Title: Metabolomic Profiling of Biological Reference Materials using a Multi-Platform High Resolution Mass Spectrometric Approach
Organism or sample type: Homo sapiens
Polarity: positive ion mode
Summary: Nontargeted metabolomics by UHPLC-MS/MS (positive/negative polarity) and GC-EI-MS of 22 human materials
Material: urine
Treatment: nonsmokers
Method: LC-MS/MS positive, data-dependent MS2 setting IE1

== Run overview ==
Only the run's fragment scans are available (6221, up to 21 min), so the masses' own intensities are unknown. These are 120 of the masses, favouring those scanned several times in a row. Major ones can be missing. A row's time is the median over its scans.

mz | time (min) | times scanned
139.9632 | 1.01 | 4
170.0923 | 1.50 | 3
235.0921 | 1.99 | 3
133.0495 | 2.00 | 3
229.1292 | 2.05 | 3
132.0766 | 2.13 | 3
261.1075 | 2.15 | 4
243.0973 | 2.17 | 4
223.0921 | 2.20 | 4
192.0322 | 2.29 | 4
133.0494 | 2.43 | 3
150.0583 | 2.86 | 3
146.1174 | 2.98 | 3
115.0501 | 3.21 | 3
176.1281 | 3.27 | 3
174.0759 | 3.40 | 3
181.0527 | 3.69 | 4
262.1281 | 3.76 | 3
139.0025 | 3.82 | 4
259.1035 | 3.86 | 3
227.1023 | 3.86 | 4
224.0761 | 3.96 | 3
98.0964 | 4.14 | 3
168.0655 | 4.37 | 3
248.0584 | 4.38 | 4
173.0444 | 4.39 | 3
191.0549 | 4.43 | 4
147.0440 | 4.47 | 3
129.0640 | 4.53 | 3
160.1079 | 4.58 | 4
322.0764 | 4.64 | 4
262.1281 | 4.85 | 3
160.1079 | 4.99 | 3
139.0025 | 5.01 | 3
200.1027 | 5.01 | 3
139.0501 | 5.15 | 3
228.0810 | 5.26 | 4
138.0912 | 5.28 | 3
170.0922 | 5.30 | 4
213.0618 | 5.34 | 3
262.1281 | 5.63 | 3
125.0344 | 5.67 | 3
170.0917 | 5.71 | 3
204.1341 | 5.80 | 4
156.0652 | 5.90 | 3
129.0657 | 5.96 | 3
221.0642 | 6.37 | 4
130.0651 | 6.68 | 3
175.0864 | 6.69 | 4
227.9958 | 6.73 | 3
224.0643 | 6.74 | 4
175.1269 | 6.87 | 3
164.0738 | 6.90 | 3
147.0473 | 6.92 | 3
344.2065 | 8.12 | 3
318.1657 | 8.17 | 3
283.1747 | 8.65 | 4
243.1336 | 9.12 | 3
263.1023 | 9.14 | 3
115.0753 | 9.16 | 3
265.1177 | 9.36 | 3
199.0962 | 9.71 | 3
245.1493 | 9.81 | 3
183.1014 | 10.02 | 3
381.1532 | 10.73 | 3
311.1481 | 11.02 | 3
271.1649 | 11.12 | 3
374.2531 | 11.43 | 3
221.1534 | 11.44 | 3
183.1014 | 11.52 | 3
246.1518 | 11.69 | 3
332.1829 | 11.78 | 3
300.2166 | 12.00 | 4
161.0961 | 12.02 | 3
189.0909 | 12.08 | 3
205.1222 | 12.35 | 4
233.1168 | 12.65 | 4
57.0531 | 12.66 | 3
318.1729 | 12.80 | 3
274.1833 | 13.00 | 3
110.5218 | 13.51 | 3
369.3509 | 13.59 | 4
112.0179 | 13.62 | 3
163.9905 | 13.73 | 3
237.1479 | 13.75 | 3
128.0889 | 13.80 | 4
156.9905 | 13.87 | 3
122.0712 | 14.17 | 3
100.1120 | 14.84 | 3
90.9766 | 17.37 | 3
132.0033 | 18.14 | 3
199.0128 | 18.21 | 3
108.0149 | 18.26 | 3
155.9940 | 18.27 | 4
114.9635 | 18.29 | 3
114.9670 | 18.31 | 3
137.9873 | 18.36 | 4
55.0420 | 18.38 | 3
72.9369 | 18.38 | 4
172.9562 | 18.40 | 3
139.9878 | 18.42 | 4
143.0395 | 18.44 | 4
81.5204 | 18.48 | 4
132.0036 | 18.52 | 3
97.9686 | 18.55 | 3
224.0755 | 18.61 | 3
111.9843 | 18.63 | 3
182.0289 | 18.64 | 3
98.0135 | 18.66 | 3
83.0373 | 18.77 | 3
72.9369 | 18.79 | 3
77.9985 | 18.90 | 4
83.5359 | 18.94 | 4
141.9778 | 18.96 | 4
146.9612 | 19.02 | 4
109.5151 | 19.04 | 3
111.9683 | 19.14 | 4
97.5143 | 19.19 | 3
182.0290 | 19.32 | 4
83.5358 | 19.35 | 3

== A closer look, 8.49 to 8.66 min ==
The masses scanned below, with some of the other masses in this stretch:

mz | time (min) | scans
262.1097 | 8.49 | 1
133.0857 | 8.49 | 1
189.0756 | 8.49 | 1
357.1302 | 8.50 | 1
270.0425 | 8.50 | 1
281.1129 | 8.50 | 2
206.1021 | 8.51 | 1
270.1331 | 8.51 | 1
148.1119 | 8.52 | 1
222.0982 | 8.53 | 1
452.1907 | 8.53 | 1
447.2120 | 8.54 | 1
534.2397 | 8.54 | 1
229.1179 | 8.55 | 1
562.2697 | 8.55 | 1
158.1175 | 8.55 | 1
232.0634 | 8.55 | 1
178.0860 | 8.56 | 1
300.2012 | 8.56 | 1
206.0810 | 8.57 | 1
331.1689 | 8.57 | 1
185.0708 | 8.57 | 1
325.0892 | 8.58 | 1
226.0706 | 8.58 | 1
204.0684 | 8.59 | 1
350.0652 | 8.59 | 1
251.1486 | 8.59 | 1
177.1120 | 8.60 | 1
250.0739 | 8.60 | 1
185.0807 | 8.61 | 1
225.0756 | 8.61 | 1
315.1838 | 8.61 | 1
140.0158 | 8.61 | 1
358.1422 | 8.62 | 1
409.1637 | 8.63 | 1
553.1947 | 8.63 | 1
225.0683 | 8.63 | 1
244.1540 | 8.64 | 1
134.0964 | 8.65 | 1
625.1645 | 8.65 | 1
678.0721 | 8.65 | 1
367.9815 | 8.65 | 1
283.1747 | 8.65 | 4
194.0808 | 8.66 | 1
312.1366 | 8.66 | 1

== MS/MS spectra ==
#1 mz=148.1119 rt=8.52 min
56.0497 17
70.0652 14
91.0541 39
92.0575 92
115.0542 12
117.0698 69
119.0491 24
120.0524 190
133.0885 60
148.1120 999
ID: Ion formula C10H14N+; adduct and structure open.

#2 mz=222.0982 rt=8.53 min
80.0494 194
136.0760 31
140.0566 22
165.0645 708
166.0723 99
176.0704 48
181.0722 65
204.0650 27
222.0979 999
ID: Best ion formula, uncertain: C9H12N5O2+.
Annotated peaks: 222.0979 precursor | 181.0722 C7H9N4O2+ (C2H3N lost) | 166.0723 C6H8N5O+ (C3H4O lost) | 165.0645 C6H7N5O+• | 80.0494 C5H6N+ (C4H6N4O2 lost)

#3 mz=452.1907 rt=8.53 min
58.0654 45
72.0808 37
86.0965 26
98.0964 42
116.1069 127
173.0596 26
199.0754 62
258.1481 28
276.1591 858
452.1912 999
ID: [M+H]+ of C22H29NO9; a weak lead is CC(C)NCC(O)COc1ccc(OC2OC(C(=O)O)C(O)C(O)C2O)c2ccccc12 or something close to it. Likely class: Organooxygen compounds.
Annotated peaks: 452.1912 precursor | 276.1591 C16H22NO3+ (C6H8O6 lost) | 199.0754 C13H11O2+ | 116.1069 C6H14NO+ | 98.0964 C6H12N+ | 72.0808 C4H10N+ | 58.0654 C3H8N+

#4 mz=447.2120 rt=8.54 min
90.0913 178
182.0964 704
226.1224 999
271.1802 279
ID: Best ion formula, uncertain: C23H31N2O7+.
Annotated peaks: 271.1802 C17H23N2O+ (C6H8O6 lost) | 226.1224 C15H16NO+ | 182.0964 C13H12N+ | 90.0913 C4H12NO+
Possible structures for C23H30N2O7 [M]+ (probability): CC(OCC[N+](C)(C)C1OC(C(=O)[O-])C(O)C(O)C1O)(c1ccccc1)c1ccccn1: 22% | not listed: 78%

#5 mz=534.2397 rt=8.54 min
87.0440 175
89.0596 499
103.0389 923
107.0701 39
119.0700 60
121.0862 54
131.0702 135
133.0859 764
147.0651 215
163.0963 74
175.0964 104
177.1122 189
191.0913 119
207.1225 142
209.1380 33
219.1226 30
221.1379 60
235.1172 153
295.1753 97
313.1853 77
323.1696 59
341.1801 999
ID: C20H40NO15+; most likely C20H36O15 as [M+NH4]+. No structure assigned.
Annotated peaks: 341.1801 C14H29O9+ (C6H11NO6 lost) | 323.1696 C14H27O8+ | 313.1853 C13H29O8+ | 295.1753 C13H27O7+ | 235.1172 C10H19O6+ | 221.1379 C10H21O5+ | 207.1225 C9H19O5+ | 191.0913 C8H15O5+ | 177.1122 C8H17O4+ | 175.0964 C8H15O4+ | 163.0963 C7H15O4+ | 147.0651 C6H11O4+ | 133.0859 C6H13O3+ | 131.0702 C6H11O3+ | 121.0862 C5H13O3+ | 119.0700 C5H11O3+ | 103.0389 C4H7O3+ | 89.0596 C4H9O2+ | 87.0440 C4H7O2+
Possible structures for C20H36O15 [M+NH4]+ (probability): O=C(COCCOCCOCCOCCOCCOCCO)OC1OC(C(=O)O)C(O)C(O)C1O (in silico): 15% | not listed: 85%

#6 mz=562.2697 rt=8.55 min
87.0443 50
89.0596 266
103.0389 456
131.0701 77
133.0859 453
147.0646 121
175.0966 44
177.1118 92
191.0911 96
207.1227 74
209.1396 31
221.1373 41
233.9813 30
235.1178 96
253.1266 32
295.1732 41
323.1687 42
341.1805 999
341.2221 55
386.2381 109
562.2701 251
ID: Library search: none. No confident formula. Precursor loses C6H8O6 to 386.2381. Low-mass fragments fit 133.0859 C6H13O3+, 131.0701 C6H11O3+, 103.0389 C4H7O3+, 89.0596 C4H9O2+. Often a marker: 133.0859 (polyethylene glycol unit), 89.0596 (polyethylene glycol unit); isomers are possible.

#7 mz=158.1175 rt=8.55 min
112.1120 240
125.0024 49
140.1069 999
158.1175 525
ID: C8H16NO2+; most likely C8H15NO2 as [M+H]+. No structure assigned. This scan alone may not settle the call.
Annotated peaks: 158.1175 precursor | 140.1069 C8H14NO+ (H2O lost) | 112.1120 C7H14N+ (CH2O2 lost)
Possible structures for C8H15NO2 [M+H]+ (probability): 1-[(2S)-2-hydroxypropyl]piperidin-2-one, CC(O)CN1CCCCC1=O: 23% | not listed: 77%

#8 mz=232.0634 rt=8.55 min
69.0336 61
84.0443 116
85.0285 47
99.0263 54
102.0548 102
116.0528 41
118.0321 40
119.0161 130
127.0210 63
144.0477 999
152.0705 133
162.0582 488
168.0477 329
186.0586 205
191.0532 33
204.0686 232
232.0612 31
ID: Ion formula C9H14NO4S+; adduct and structure open.
Annotated peaks: 232.0612 precursor | 204.0686 C8H14NO3S+ (CO lost) | 186.0586 C8H12NO2S+ (CH2O2 lost) | 168.0477 C8H10NOS+ (CH2O2 + H2O lost) | 162.0582 C6H12NO2S+ (C3H2O2 lost) | 152.0705 C8H10NO2+ (CH4O2S lost) | 144.0477 C6H10NOS+ (C3H4O3 lost) | 127.0210 C6H7OS+ (C3H7NO3 lost) | 119.0161 C4H7O2S+ (C5H7NO2 lost) | 118.0321 C4H8NOS+ (C5H6O3 lost) | 116.0528 C5H10NS+ (C4H4O4 lost) | 102.0548 C4H8NO2+ (C5H6O2S lost) | 99.0263 C5H7S+ (C4H7NO4 lost) | 85.0285 C4H5O2+ (C5H9NO2S lost) | 84.0443 C4H6NO+ (C5H8O3S lost) | 69.0336 C4H5O+ (C5H9NO3S lost)

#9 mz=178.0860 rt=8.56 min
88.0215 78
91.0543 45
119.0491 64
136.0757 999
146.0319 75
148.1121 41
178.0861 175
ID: Ion formula C10H12NO2+; adduct and structure open.
Annotated peaks: 178.0861 precursor | 136.0757 C8H10NO+ (C2H2O lost) | 119.0491 C8H7O+ (C2H5NO lost) | 91.0543 C7H7+ (C3H5NO2 lost)

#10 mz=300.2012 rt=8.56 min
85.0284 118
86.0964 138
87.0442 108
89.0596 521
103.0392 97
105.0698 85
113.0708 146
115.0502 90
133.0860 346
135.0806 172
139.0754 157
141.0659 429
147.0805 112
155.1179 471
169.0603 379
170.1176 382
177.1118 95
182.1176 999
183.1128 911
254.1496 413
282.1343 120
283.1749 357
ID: Ion formula C12H30NO7+; adduct and structure open.
Annotated peaks: 283.1749 C12H27O7+ (NH3 lost) | 182.1176 C10H16NO2+ | 170.1176 C9H16NO2+ | 147.0805 C10H11O+ | 139.0754 C8H11O2+ | 135.0806 C9H11O+ | 133.0860 C6H13O3+ | 105.0698 C8H9+ | 103.0392 C4H7O3+ | 89.0596 C4H9O2+ | 87.0442 C4H7O2+ | 85.0284 C4H5O2+

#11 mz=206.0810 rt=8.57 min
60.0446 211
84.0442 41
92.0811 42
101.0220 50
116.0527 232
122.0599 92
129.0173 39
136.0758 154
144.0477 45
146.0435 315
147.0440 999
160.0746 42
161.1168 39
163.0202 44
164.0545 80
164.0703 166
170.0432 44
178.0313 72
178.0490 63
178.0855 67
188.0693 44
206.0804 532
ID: Ion formula C11H12NO3+; adduct and structure open.
Annotated peaks: 206.0804 precursor | 178.0855 C10H12NO2+ (CO lost) | 178.0490 C9H8NO3+ (C2H4 lost) | 164.0703 C9H10NO2+ (C2H2O lost) | 147.0440 C9H7O2+ (C2H5NO lost) | 136.0758 C8H10NO+ (C3H2O2 lost) | 122.0599 C7H8NO+ (C4H4O2 lost) | 84.0442 C4H6NO+ (C7H6O2 lost) | 60.0446 C2H6NO+ (C9H6O2 lost)

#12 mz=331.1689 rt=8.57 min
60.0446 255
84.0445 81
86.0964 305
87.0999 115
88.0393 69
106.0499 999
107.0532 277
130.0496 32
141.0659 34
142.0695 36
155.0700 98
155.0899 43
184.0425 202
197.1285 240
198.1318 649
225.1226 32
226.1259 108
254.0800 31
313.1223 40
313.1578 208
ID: Best ion formula, uncertain: C14H24N3O6+. What was isolated is the M+1 isotope of that ion.

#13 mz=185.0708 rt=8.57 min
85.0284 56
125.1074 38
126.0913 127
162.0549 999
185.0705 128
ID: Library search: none. No confident formula.

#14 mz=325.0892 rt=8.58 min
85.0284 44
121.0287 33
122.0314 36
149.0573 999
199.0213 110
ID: C13H18NaO8+; most likely C13H18O8 as [M+Na]+. No structure assigned.
Annotated peaks: 199.0213 C6H8NaO6+ (C7H10O2 lost) | 149.0573 C7H10NaO2+ (C6H8O6 lost) | 85.0284 C4H5O2+

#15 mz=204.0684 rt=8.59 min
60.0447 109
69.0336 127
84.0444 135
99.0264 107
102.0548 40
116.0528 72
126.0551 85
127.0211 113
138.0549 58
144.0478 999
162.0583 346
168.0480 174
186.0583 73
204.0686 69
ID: Ion formula C8H14NO3S+; adduct and structure open.
Annotated peaks: 204.0686 precursor | 186.0583 C8H12NO2S+ (H2O lost) | 168.0480 C8H10NOS+ (2 H2O lost) | 162.0583 C6H12NO2S+ (C2H2O lost) | 144.0478 C6H10NOS+ (C2H4O2 lost) | 138.0549 C7H8NO2+ | 127.0211 C6H7OS+ (C2H7NO2 lost) | 126.0551 C6H8NO2+ (C2H6OS lost) | 116.0528 C5H10NS+ (C3H4O3 lost) | 102.0548 C4H8NO2+ (C4H6OS lost) | 99.0264 C5H7S+ (C3H7NO3 lost) | 84.0444 C4H6NO+ (C4H8O2S lost) | 69.0336 C4H5O+ (C4H9NO2S lost) | 60.0447 C2H6NO+ (C6H8O2S lost)

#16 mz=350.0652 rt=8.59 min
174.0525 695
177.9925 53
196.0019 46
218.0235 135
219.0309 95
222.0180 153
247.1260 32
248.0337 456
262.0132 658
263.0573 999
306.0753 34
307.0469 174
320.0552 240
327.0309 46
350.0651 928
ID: Best ion formula, uncertain: C19H12NO6+.
Annotated peaks: 350.0651 precursor | 320.0552 C18H10NO5+ (CH2O lost) | 307.0469 C17H9NO5+• | 263.0573 C16H9NO3+•
Possible structures for C19H11NO6 [M+H]+ (probability): Hypecoumine, O=C1OC(c2nccc3cc4c(cc23)OCO4)c2ccc3c(c21)OCO3: 38% | not listed: 62%

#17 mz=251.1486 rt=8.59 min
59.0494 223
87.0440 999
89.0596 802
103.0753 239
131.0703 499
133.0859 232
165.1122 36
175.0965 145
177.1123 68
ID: C11H23O6+; most likely C11H22O6 as [M+H]+. No structure assigned.
Annotated peaks: 177.1123 C8H17O4+ (C3H6O2 lost) | 175.0965 C8H15O4+ (C3H8O2 lost) | 133.0859 C6H13O3+ (C5H10O3 lost) | 131.0703 C6H11O3+ (C5H12O3 lost) | 103.0753 C5H11O2+ (C6H12O4 lost) | 89.0596 C4H9O2+ (C7H14O4 lost) | 87.0440 C4H7O2+ (C7H16O4 lost) | 59.0494 C3H7O+ (C8H16O5 lost)
Possible structures for C11H22O6 [M+H]+ (probability): methyl 3-[2-[2-(2-methoxyethoxy)ethoxy]ethoxy]propanoate, COCCOCCOCCOCCC(=O)OC: 22% | not listed: 78%

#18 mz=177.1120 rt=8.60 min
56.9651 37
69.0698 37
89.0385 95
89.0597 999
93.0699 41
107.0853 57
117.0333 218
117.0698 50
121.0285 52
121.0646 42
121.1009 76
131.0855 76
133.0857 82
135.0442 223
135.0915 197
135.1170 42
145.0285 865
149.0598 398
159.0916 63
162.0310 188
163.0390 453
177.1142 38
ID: Ion formula C8H17O4+; adduct and structure open.

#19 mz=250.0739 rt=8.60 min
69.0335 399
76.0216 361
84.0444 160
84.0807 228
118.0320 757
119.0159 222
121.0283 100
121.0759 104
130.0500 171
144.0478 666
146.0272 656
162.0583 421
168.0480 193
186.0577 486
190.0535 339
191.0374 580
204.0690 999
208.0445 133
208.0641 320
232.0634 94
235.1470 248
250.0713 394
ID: C9H16NO5S+; most likely C9H15NO5S as [M+H]+. No structure assigned.
Annotated peaks: 250.0713 precursor | 232.0634 C9H14NO4S+ (H2O lost) | 208.0641 C7H14NO4S+ (C2H2O lost) | 204.0690 C8H14NO3S+ (CH2O2 lost) | 191.0374 C7H11O4S+ (C2H5NO lost) | 190.0535 C7H12NO3S+ (C2H4O2 lost) | 186.0577 C8H12NO2S+ (CH2O2 + H2O lost) | 168.0480 C8H10NOS+ | 162.0583 C6H12NO2S+ (C3H4O3 lost) | 146.0272 C5H8NO2S+ (C4H8O3 lost) | 144.0478 C6H10NOS+ (C3H6O4 lost) | 130.0500 C5H8NO3+ (C4H8O2S lost) | 121.0283 C7H5O2+ | 119.0159 C4H7O2S+ (C5H9NO3 lost) | 118.0320 C4H8NOS+ (C5H8O4 lost) | 84.0807 C5H10N+ (C4H6O5S lost) | 84.0444 C4H6NO+ (C5H10O4S lost) | 76.0216 C2H6NS+ (C7H10O5 lost) | 69.0335 C4H5O+ (C5H11NO4S lost)
Possible structures for C9H15NO5S [M+H]+ (probability): CC(=O)NC(CSCC(C)C(=O)O)C(=O)O: 35% | 3-[(2R)-2-acetamido-2-carboxyethyl]sulfanylbutanoic acid, CC(=O)NC(CSC(C)CC(=O)O)C(=O)O: 26% | not listed: 39%

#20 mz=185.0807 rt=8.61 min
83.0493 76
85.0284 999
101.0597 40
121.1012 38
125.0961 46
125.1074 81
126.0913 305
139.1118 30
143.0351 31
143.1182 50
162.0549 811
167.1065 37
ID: Best ion formula, uncertain: C9H13O4+. This ion alone may not settle the call. Some main peaks are unassigned, so the spectrum may be mixed.

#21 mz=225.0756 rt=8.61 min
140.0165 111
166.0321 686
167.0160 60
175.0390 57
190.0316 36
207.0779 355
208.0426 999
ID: Ion formula C11H13O5+; adduct and structure open. Some main peaks are unassigned, so the spectrum may be mixed.

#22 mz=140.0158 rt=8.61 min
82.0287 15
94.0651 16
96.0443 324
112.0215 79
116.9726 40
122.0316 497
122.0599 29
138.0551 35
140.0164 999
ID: Best ion formula, uncertain: C6H6NOS+.

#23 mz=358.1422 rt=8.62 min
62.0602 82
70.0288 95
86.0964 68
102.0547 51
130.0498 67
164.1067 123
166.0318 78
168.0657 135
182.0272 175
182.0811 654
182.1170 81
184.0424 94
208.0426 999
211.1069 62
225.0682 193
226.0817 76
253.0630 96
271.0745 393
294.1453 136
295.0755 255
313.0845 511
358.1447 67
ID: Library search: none. Ranked ion formulas (unconfirmed): C15H24N3O5S+, score 0.27. Precursor loses C2H7N to 313.0845. Low-mass fragments fit 168.0657 C8H10NO3+, 164.1067 C10H14NO+, 130.0498 C5H8NO3+, 102.0547 C4H8NO2+, 86.0964 C5H12N+, 70.0288 C3H4NO+, 62.0602 C2H8NO+.

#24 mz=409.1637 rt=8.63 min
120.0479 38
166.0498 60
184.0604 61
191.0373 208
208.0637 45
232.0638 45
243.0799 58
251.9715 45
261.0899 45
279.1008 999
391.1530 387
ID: C16H29N2O8S+; most likely C16H28N2O8S as [M+H]+. No structure assigned. This scan alone may not settle the call.
Annotated peaks: 391.1530 C16H27N2O7S+ (H2O lost) | 279.1008 C10H19N2O5S+ (C6H10O3 lost) | 261.0899 C10H17N2O4S+ (C6H12O4 lost) | 243.0799 C10H15N2O3S+ (C6H14O5 lost) | 232.0638 C9H14NO4S+ (C7H15NO4 lost) | 208.0637 C7H14NO4S+ | 191.0373 C7H11O4S+ | 184.0604 C8H10NO4+ | 166.0498 C8H8NO3+

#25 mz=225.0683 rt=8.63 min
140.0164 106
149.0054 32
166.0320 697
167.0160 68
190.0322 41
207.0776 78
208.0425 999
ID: Ion formula C10H13N2O2S+; adduct and structure open.
Annotated peaks: 208.0425 C10H10NO2S+ (NH3 lost) | 190.0322 C10H8NOS+ (H2O + NH3 lost) | 167.0160 C8H7O2S+ (C2H6N2 lost) | 166.0320 C8H8NOS+ (C2H5NO lost) | 140.0164 C6H6NOS+ (C4H7NO lost)

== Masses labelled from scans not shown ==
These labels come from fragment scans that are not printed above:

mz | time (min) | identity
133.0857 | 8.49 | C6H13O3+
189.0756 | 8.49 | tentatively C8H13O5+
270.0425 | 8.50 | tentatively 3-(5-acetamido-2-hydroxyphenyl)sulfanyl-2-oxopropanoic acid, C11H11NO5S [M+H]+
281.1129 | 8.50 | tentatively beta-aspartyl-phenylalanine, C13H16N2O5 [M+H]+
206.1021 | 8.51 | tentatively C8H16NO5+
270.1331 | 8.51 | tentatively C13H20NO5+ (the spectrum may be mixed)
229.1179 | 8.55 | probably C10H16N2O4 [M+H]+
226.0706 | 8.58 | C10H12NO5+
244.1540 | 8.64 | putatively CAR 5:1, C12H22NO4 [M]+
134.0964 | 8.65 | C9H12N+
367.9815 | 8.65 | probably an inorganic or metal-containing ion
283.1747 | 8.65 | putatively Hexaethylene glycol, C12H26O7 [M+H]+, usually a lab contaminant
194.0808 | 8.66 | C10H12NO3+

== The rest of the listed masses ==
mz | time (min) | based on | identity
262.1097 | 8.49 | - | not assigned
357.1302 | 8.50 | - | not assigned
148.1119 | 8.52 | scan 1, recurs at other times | probably C10H14N+ (perhaps background, or a peak's tail)
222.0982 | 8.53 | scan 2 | tentatively C9H12N5O2+
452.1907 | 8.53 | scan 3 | tentatively CC(C)NCC(O)COc1ccc(OC2OC(C(=O)O)C(O)C(O)C2O)c2ccccc12 or an isomer, C22H29NO9 [M+H]+
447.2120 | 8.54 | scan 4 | tentatively C23H31N2O7+
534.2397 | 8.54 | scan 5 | probably C20H36O15 [M+NH4]+
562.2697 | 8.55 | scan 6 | not assigned
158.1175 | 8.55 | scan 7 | probably C8H15NO2 [M+H]+
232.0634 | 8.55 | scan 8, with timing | probably [M+H-H2O]+ of the molecule that gives 250.0739 (C9H15NO5S)
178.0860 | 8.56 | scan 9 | C10H12NO2+
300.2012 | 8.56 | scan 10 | C12H30NO7+
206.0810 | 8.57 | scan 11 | C11H12NO3+
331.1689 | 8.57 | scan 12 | perhaps an isotope peak of C14H24N3O6+
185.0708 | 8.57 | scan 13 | not assigned
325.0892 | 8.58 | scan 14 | probably C13H18O8 [M+Na]+
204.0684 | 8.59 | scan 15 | C8H14NO3S+
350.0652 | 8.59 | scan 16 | tentatively C19H12NO6+
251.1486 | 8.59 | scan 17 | probably C11H22O6 [M+H]+
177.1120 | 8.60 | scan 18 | probably C8H17O4+
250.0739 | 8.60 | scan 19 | probably C9H15NO5S [M+H]+
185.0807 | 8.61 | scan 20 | tentatively C9H13O4+ (the spectrum may be mixed)
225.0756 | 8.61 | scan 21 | probably C11H13O5+ (the spectrum may be mixed)
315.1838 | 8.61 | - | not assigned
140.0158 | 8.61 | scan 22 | tentatively C6H6NOS+
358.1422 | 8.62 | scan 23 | not assigned
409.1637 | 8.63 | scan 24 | probably C16H28N2O8S [M+H]+
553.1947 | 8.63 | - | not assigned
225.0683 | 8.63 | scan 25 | C10H13N2O2S+
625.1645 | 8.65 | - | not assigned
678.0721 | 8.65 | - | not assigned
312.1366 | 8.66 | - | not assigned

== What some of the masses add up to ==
- At 8.60 min, 2 masses probably come from one molecule, C9H15NO5S: 250.0739 [M+H]+ and 232.0634 [M+H-H2O]+.